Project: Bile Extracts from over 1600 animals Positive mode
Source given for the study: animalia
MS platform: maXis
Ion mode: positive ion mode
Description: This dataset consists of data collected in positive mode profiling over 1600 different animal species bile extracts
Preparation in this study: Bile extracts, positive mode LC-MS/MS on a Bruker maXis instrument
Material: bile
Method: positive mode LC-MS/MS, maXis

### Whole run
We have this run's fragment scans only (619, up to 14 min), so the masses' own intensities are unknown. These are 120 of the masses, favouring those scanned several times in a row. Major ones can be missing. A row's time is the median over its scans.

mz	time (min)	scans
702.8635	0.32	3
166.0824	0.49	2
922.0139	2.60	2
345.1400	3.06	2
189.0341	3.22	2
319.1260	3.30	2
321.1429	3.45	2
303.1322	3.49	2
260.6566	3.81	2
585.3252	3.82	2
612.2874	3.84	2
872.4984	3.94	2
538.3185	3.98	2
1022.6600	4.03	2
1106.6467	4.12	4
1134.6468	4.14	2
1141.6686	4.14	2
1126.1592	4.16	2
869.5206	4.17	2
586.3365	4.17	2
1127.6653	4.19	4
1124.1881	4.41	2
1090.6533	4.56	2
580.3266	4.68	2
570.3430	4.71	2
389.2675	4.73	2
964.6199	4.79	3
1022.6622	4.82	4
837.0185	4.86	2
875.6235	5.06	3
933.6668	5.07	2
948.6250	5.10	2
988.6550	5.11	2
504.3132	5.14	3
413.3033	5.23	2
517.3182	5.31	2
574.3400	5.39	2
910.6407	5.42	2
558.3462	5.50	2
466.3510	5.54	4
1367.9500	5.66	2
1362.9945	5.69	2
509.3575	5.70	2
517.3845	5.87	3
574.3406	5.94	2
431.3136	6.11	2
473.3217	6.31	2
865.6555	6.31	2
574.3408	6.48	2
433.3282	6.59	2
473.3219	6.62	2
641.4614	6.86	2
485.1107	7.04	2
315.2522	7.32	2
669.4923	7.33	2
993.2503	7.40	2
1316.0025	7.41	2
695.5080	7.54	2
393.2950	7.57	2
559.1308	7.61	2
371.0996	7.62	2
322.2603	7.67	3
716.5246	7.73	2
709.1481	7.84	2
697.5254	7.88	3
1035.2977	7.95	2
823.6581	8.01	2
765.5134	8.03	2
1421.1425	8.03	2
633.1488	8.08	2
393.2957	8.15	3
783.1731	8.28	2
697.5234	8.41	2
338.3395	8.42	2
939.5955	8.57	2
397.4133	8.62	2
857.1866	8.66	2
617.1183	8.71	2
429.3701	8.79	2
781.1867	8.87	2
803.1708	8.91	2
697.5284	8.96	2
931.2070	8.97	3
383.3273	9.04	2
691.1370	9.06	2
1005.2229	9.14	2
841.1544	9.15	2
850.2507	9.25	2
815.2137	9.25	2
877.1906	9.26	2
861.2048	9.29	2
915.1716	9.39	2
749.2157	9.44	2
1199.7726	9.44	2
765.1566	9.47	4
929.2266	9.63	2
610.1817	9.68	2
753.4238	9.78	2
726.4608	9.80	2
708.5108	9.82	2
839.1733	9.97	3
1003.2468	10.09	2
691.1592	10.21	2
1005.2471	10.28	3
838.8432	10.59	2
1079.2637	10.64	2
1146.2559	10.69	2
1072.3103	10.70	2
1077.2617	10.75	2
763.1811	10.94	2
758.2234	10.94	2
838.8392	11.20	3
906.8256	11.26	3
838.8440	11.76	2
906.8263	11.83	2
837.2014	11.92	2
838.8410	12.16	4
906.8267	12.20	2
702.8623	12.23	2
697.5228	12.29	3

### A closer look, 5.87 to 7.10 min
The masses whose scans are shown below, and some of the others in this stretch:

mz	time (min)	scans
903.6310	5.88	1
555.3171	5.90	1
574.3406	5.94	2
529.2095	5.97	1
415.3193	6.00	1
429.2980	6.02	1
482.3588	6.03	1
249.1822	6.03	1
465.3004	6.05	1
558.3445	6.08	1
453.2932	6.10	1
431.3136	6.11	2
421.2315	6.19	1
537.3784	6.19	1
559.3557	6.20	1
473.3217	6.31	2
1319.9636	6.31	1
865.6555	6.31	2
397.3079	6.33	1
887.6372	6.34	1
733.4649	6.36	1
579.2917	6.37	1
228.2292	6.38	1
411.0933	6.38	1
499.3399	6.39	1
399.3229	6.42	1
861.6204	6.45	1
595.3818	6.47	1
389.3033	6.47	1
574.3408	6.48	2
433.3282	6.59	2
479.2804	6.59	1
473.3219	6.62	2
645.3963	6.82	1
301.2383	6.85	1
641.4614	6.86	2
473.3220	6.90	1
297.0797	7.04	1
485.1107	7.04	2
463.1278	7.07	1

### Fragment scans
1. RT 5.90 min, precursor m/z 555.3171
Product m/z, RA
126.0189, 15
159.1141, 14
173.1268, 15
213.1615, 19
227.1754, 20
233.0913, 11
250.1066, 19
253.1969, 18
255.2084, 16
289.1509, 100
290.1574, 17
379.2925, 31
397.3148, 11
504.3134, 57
Ion formula probably C24H54NaO8P2+. Another ion of the same compound would help confirm this.
Fragment ions: 253.1969: C19H25+; 289.1509: C12H27NaO4P+

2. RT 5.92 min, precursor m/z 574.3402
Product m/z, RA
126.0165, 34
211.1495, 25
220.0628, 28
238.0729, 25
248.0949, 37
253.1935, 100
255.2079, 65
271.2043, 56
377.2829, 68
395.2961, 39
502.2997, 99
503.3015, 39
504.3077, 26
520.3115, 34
Likely CC(CCC(O)C(C)C(=O)NCCS(=O)(=O)O)C1CCC2C3C(O)CC4CC(O)CCC4(C)C3CC(O)C12C or a close isomer (C29H51NO8S, [M+H]+). Class: Steroids and steroid derivatives.
Fragment ions: 220.0628: C8H14NO4S+; 248.0949: C10H18NO4S+; 253.1935: C19H25+; 255.2079: C19H27+; 271.2043: C19H27O+; 377.2829: C27H37O+; 502.2997: C29H44NO4S+; 520.3115: C29H46NO5S+ (3 H2O lost)

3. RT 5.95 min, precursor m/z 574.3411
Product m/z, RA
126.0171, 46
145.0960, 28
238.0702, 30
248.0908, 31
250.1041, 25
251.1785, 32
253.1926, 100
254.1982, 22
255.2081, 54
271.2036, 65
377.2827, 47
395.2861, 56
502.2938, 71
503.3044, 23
Likely CC(CCC(O)C(C)C(=O)NCCS(=O)(=O)O)C1CCC2C3C(O)CC4CC(O)CCC4(C)C3CC(O)C12C or a close isomer (C29H51NO8S, [M+H]+).
Fragment ions: 126.0171: C5H4NO3+; 248.0908: C13H14NO4+; 251.1785: C19H23+; 253.1926: C19H25+; 255.2081: C19H27+; 271.2036: C19H27O+; 377.2827: C27H37O+; 503.3044: C26H47O7S+ (C3H5NO lost)

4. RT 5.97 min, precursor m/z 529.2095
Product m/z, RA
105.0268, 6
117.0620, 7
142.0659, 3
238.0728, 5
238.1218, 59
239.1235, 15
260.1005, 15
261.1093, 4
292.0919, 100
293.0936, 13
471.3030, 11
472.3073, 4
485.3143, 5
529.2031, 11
[M+Na]+ of C32H30N2O4: Asperphenamate, O=C(NC(COC(=O)C(Cc1ccccc1)NC(=O)c1ccccc1)Cc1ccccc1)c1ccccc1. Class: Carboxylic acids and derivatives.
Chance of each structure for C32H30N2O4 [M+Na]+: Asperphenamate, O=C(NC(COC(=O)C(Cc1ccccc1)NC(=O)c1ccccc1)Cc1ccccc1)c1ccccc1, p=93%; not listed, p=7%
Fragment ions: 292.0919: C16H15NNaO3+; 529.2031: C32H30N2NaO4+ precursor

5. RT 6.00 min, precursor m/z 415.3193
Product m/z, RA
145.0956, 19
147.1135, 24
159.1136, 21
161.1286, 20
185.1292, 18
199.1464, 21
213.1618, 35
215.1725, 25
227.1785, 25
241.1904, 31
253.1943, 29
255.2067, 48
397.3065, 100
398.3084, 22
The ion is C27H43O3+. Much of the strong signal is not assigned to this ion.

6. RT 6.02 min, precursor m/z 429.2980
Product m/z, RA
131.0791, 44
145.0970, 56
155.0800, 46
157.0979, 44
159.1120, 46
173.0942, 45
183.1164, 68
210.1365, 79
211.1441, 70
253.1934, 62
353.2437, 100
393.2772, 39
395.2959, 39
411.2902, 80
The ion is C27H41O4+. Much of the strong signal is not assigned to this ion.

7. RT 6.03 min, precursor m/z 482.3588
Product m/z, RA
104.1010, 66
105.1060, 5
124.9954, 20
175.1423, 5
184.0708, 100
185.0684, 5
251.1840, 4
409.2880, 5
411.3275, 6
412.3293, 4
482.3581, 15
The ion is C24H53NO6P+. A better scan would help confirm this. Much of the strong signal is not assigned to this ion.

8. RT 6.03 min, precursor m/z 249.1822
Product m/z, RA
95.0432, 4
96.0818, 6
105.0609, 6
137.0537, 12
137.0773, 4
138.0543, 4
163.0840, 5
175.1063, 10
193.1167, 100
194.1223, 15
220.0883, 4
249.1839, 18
Ion formula probably C16H25O2+. A better scan would help confirm this. Much of the strong signal is not assigned to this ion.

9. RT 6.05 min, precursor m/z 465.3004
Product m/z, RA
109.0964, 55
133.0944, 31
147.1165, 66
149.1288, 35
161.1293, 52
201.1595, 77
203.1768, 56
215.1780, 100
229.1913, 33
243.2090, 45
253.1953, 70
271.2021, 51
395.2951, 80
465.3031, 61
The ion is C27H45O4S+. A better scan would help confirm this. Much of the strong signal is not assigned to this ion.

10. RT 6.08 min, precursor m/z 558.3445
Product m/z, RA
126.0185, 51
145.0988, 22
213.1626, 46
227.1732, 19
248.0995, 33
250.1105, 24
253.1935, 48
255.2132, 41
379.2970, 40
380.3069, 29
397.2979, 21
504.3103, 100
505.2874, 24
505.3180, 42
Ion C29H52NO7S+, likely [M+H]+ of C29H51NO7S; structure open. Class: Steroids and steroid derivatives.
Chance of each structure for C29H51NO7S [M+H]+: CC(CCCC(C)C1C(O)CC2C3C(O)CC4CC(O)CCC4(C)C3CCC21C)C(=O)NCCS(=O)(=O)O (in silico), p=11%; CC(CCCC(C)C1CCC2C3C(O)CC4CC(O)CCC4(C)C3CC(O)C12C)C(=O)NCCS(=O)(=O)O, p=11%; CC(CCCC(C)C1CCC2C3C(O)CC4CC(O)CC(O)C4(C)C3CCC12C)C(=O)NCCS(=O)(=O)O, p=4%; not listed, p=74%
Fragment ions: 126.0185: C5H4NO3+; 213.1626: C16H21+; 250.1105: C10H20NO4S+; 253.1935: C19H25+; 255.2132: C16H31S+; 379.2970: C27H39O+; 505.3180: C26H49O7S+ (C3H3N lost)

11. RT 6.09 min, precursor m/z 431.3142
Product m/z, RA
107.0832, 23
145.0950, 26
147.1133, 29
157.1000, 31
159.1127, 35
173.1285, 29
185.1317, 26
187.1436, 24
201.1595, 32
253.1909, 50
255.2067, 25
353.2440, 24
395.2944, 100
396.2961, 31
The ion is C27H43O4+. Much of the strong signal is not assigned to this ion.

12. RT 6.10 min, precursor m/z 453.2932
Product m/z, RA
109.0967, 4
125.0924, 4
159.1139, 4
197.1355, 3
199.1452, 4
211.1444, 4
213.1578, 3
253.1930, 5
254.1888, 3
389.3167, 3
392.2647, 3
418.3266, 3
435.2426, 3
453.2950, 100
The ion is C27H42NaO4+. Another ion of the same compound would help confirm this.

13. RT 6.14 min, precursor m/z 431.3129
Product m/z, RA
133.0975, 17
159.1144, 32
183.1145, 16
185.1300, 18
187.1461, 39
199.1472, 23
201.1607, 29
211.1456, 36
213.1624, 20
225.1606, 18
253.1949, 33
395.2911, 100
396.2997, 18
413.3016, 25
Ion C27H43O4+, likely [M+H-2H2O]+ of C27H46O6; structure open. Class: Steroids and steroid derivatives.
Fragment ions: 187.1461: C14H19+; 199.1472: C15H19+; 213.1624: C16H21+; 253.1949: C19H25+; 395.2911: C27H39O2+ (2 H2O lost); 413.3016: C27H41O3+ (H2O lost)

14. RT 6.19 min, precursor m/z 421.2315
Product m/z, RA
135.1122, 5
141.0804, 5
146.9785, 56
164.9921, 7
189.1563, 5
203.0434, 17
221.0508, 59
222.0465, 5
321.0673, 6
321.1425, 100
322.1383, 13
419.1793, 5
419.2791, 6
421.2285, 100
Ion C18H39NaO7P+, likely [M+Na]+ of C18H39O7P; structure open.

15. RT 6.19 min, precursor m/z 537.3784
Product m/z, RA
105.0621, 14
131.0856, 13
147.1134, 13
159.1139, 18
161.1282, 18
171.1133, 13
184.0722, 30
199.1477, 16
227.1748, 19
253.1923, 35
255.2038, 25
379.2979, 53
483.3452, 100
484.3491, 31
Neutral losses: 3 H2O to 483.3452. Low-mass fragments fit 131.0856 C10H11+.

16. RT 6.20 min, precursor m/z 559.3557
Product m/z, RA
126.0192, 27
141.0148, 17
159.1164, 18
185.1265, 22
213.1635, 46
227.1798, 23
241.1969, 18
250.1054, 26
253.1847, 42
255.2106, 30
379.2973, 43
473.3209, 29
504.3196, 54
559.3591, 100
Ion formula probably C33H51O7+. A better scan would help confirm this.
Fragment ions: 159.1164: C12H15+; 213.1635: C16H21+; 227.1798: C17H23+; 241.1969: C18H25+; 255.2106: C19H27+; 379.2973: C27H39O+; 473.3209: C29H45O5+ (C4H6O2 lost); 559.3591: C33H51O7+ precursor

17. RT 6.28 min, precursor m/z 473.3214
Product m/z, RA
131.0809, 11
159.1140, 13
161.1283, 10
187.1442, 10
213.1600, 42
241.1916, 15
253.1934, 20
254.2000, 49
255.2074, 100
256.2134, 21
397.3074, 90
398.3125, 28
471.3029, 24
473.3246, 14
Likely trihydroxycholestanoic acid, CC(CCCC(C)C1CCC2C3C(O)CC4CC(O)CCC4(C)C3CC(O)C12C)C(=O)O or a close isomer (C27H46O5, [M+Na]+).
Chance of each structure for C27H46O5 [M+Na]+: trihydroxycholestanoic acid, CC(CCCC(C)C1CCC2C3C(O)CC4CC(O)CCC4(C)C3CC(O)C12C)C(=O)O, p=24%; CC(CCCC(C)C1C(O)CC2C3C(O)CC4CC(O)CCC4(C)C3CCC21C)C(=O)O, p=12%; not listed, p=64%

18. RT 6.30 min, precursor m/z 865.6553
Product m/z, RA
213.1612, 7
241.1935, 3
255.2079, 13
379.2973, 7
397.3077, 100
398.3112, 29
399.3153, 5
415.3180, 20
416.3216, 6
Ion formula probably C54H89O8+. Class: Steroids and steroid derivatives.
Fragment ions: 255.2079: C19H27+; 379.2973: C27H39O+; 397.3077: C27H41O2+; 415.3180: C27H43O3+

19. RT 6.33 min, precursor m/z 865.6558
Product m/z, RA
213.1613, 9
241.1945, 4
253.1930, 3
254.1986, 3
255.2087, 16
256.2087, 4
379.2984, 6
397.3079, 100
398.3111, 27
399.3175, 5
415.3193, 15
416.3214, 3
Ion formula probably C54H89O8+. Class: Steroids and steroid derivatives.
Fragment ions: 213.1613: C16H21+; 241.1945: C18H25+; 255.2087: C19H27+; 379.2984: C27H39O+; 397.3079: C27H41O2+; 415.3193: C27H43O3+

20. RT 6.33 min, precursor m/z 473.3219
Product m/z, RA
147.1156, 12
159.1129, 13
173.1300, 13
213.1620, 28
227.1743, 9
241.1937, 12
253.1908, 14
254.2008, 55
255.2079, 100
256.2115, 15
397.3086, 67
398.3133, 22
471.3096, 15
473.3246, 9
Likely trihydroxycholestanoic acid, CC(CCCC(C)C1CCC2C3C(O)CC4CC(O)CCC4(C)C3CC(O)C12C)C(=O)O or a close isomer (C27H46O5, [M+Na]+). Class: Steroids and steroid derivatives.
Chance of each structure for C27H46O5 [M+Na]+: trihydroxycholestanoic acid, CC(CCCC(C)C1CCC2C3C(O)CC4CC(O)CCC4(C)C3CC(O)C12C)C(=O)O, p=24%; CC(CCCC(C)C1C(O)CC2C3C(O)CC4CC(O)CCC4(C)C3CCC21C)C(=O)O, p=12%; not listed, p=64%

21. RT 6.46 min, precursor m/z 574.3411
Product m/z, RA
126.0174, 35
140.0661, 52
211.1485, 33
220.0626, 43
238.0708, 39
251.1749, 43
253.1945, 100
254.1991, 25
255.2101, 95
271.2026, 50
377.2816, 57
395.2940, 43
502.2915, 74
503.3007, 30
Likely CC(CCC(O)C(C)C(=O)NCCS(=O)(=O)O)C1CCC2C3C(O)CC4CC(O)CCC4(C)C3CC(O)C12C or a close isomer (C29H51NO8S, [M+H]+). Class: Steroids and steroid derivatives.
Fragment ions: 126.0174: C5H4NO3+; 211.1485: C16H19+; 220.0626: C8H14NO4S+; 238.0708: C11H12NO5+; 253.1945: C19H25+; 255.2101: C19H27+; 271.2026: C19H27O+; 377.2816: C27H37O+; 503.3007: C26H47O7S+ (C3H5NO lost)

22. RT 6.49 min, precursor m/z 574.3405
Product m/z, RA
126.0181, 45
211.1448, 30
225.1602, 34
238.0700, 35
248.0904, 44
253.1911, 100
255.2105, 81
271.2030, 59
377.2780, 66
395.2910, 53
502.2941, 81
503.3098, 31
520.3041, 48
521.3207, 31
The ion is C29H52NO8S+. Class: Steroids and steroid derivatives.
Fragment ions: 126.0181: C5H4NO3+; 248.0904: C13H14NO4+; 255.2105: C19H27+; 271.2030: C19H27O+; 395.2910: C27H39O2+

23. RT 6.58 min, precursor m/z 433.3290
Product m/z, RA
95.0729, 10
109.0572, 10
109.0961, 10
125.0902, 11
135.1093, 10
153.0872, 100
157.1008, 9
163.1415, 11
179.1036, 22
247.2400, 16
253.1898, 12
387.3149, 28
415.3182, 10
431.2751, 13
The ion is C27H45O4+. A better scan would help confirm this. Much of the strong signal is not assigned to this ion.

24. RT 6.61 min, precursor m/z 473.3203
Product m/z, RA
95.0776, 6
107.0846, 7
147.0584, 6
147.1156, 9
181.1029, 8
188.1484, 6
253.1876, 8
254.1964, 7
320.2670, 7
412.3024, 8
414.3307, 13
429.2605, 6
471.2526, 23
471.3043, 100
Ion formula probably C27H46NaO5+. A better scan would help confirm this.

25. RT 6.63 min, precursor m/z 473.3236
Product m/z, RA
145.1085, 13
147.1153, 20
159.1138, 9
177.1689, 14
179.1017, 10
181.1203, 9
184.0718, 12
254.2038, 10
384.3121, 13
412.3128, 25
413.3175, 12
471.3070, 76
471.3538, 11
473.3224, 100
The ion is C27H46NaO5+. Another ion of the same compound would help confirm this.

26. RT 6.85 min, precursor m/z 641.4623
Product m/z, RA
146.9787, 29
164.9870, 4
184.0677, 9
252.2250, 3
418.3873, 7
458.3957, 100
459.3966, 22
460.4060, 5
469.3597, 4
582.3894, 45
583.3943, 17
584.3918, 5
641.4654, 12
Ion C33H67N2NaO6P+, likely [M+Na]+ of C33H67N2O6P; structure open.
Fragment ions: 582.3894: C30H58NNaO6P+ (C3H9N lost); 641.4654: C33H67N2NaO6P+ precursor

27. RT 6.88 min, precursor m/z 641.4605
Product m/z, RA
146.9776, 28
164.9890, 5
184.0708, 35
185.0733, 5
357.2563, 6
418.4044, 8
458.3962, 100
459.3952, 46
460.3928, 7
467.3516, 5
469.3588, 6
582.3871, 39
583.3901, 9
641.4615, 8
Ion formula probably C33H67N2NaO6P+.
Fragment ions: 357.2563: C20H38O3P+; 582.3871: C30H58NNaO6P+ (C3H9N lost); 641.4615: C33H67N2NaO6P+ precursor

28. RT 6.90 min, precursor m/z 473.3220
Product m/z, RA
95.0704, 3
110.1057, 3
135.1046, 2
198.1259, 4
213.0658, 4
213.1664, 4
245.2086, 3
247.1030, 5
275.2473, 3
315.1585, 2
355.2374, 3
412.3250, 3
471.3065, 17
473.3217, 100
Ion formula probably C27H46NaO5+. Another ion of the same compound would help confirm this.

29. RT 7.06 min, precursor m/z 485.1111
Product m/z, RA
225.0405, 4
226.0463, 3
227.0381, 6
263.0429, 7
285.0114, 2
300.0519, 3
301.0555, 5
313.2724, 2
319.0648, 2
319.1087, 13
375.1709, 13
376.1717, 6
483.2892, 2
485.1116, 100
The ion is C23H21F3N2NaO3S+. Another ion of the same compound would help confirm this.

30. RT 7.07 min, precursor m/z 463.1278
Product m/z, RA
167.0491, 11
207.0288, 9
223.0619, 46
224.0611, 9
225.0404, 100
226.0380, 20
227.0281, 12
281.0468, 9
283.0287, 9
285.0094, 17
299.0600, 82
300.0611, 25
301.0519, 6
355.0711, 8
Likely siloxane background ion.

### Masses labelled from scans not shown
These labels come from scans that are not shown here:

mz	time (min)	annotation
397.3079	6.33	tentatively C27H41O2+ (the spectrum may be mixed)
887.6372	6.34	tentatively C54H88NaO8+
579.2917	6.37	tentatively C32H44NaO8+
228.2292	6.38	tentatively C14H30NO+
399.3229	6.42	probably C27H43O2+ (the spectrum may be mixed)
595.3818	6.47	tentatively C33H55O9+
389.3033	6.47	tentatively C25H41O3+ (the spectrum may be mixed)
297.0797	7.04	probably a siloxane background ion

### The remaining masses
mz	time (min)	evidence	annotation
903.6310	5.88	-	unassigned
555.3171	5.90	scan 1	tentatively C24H54NaO8P2+
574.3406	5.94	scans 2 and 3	likely CC(CCC(O)C(C)C(=O)NCCS(=O)(=O)O)C1CCC2C3C(O)CC4CC(O)CCC4(C)C3CC(O)C12C or an isomer, C29H51NO8S [M+H]+
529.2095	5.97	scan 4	Asperphenamate, C32H30N2O4 [M+Na]+
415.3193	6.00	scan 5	probably C27H43O3+ (the spectrum may be mixed)
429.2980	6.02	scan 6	probably C27H41O4+ (the spectrum may be mixed)
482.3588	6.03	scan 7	probably C24H53NO6P+ (the spectrum may be mixed)
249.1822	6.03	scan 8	tentatively C16H25O2+ (the spectrum may be mixed)
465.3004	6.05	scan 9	probably C27H45O4S+ (the spectrum may be mixed)
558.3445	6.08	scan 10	probably C29H51NO7S [M+H]+
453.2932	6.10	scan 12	probably C27H42NaO4+
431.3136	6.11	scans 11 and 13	probably C27H46O6 [M+H-2H2O]+
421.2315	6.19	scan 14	probably C18H39O7P [M+Na]+
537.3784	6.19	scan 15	unassigned
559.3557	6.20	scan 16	tentatively C33H51O7+
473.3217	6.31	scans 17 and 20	likely trihydroxycholestanoic acid or an isomer, C27H46O5 [M+Na]+
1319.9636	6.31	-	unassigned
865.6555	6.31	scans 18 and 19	tentatively C54H89O8+
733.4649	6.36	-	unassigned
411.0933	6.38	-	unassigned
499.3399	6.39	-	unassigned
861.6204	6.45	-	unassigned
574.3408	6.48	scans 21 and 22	likely CC(CCC(O)C(C)C(=O)NCCS(=O)(=O)O)C1CCC2C3C(O)CC4CC(O)CCC4(C)C3CC(O)C12C or an isomer, C29H51NO8S [M+H]+
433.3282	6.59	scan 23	probably C27H45O4+ (the spectrum may be mixed)
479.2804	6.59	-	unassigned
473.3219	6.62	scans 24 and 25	tentatively C27H46NaO5+
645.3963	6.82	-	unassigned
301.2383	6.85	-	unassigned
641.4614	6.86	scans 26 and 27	probably C33H67N2O6P [M+Na]+
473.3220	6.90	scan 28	tentatively C27H46NaO5+
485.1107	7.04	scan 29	probably C23H21F3N2NaO3S+
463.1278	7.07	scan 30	probably a siloxane background ion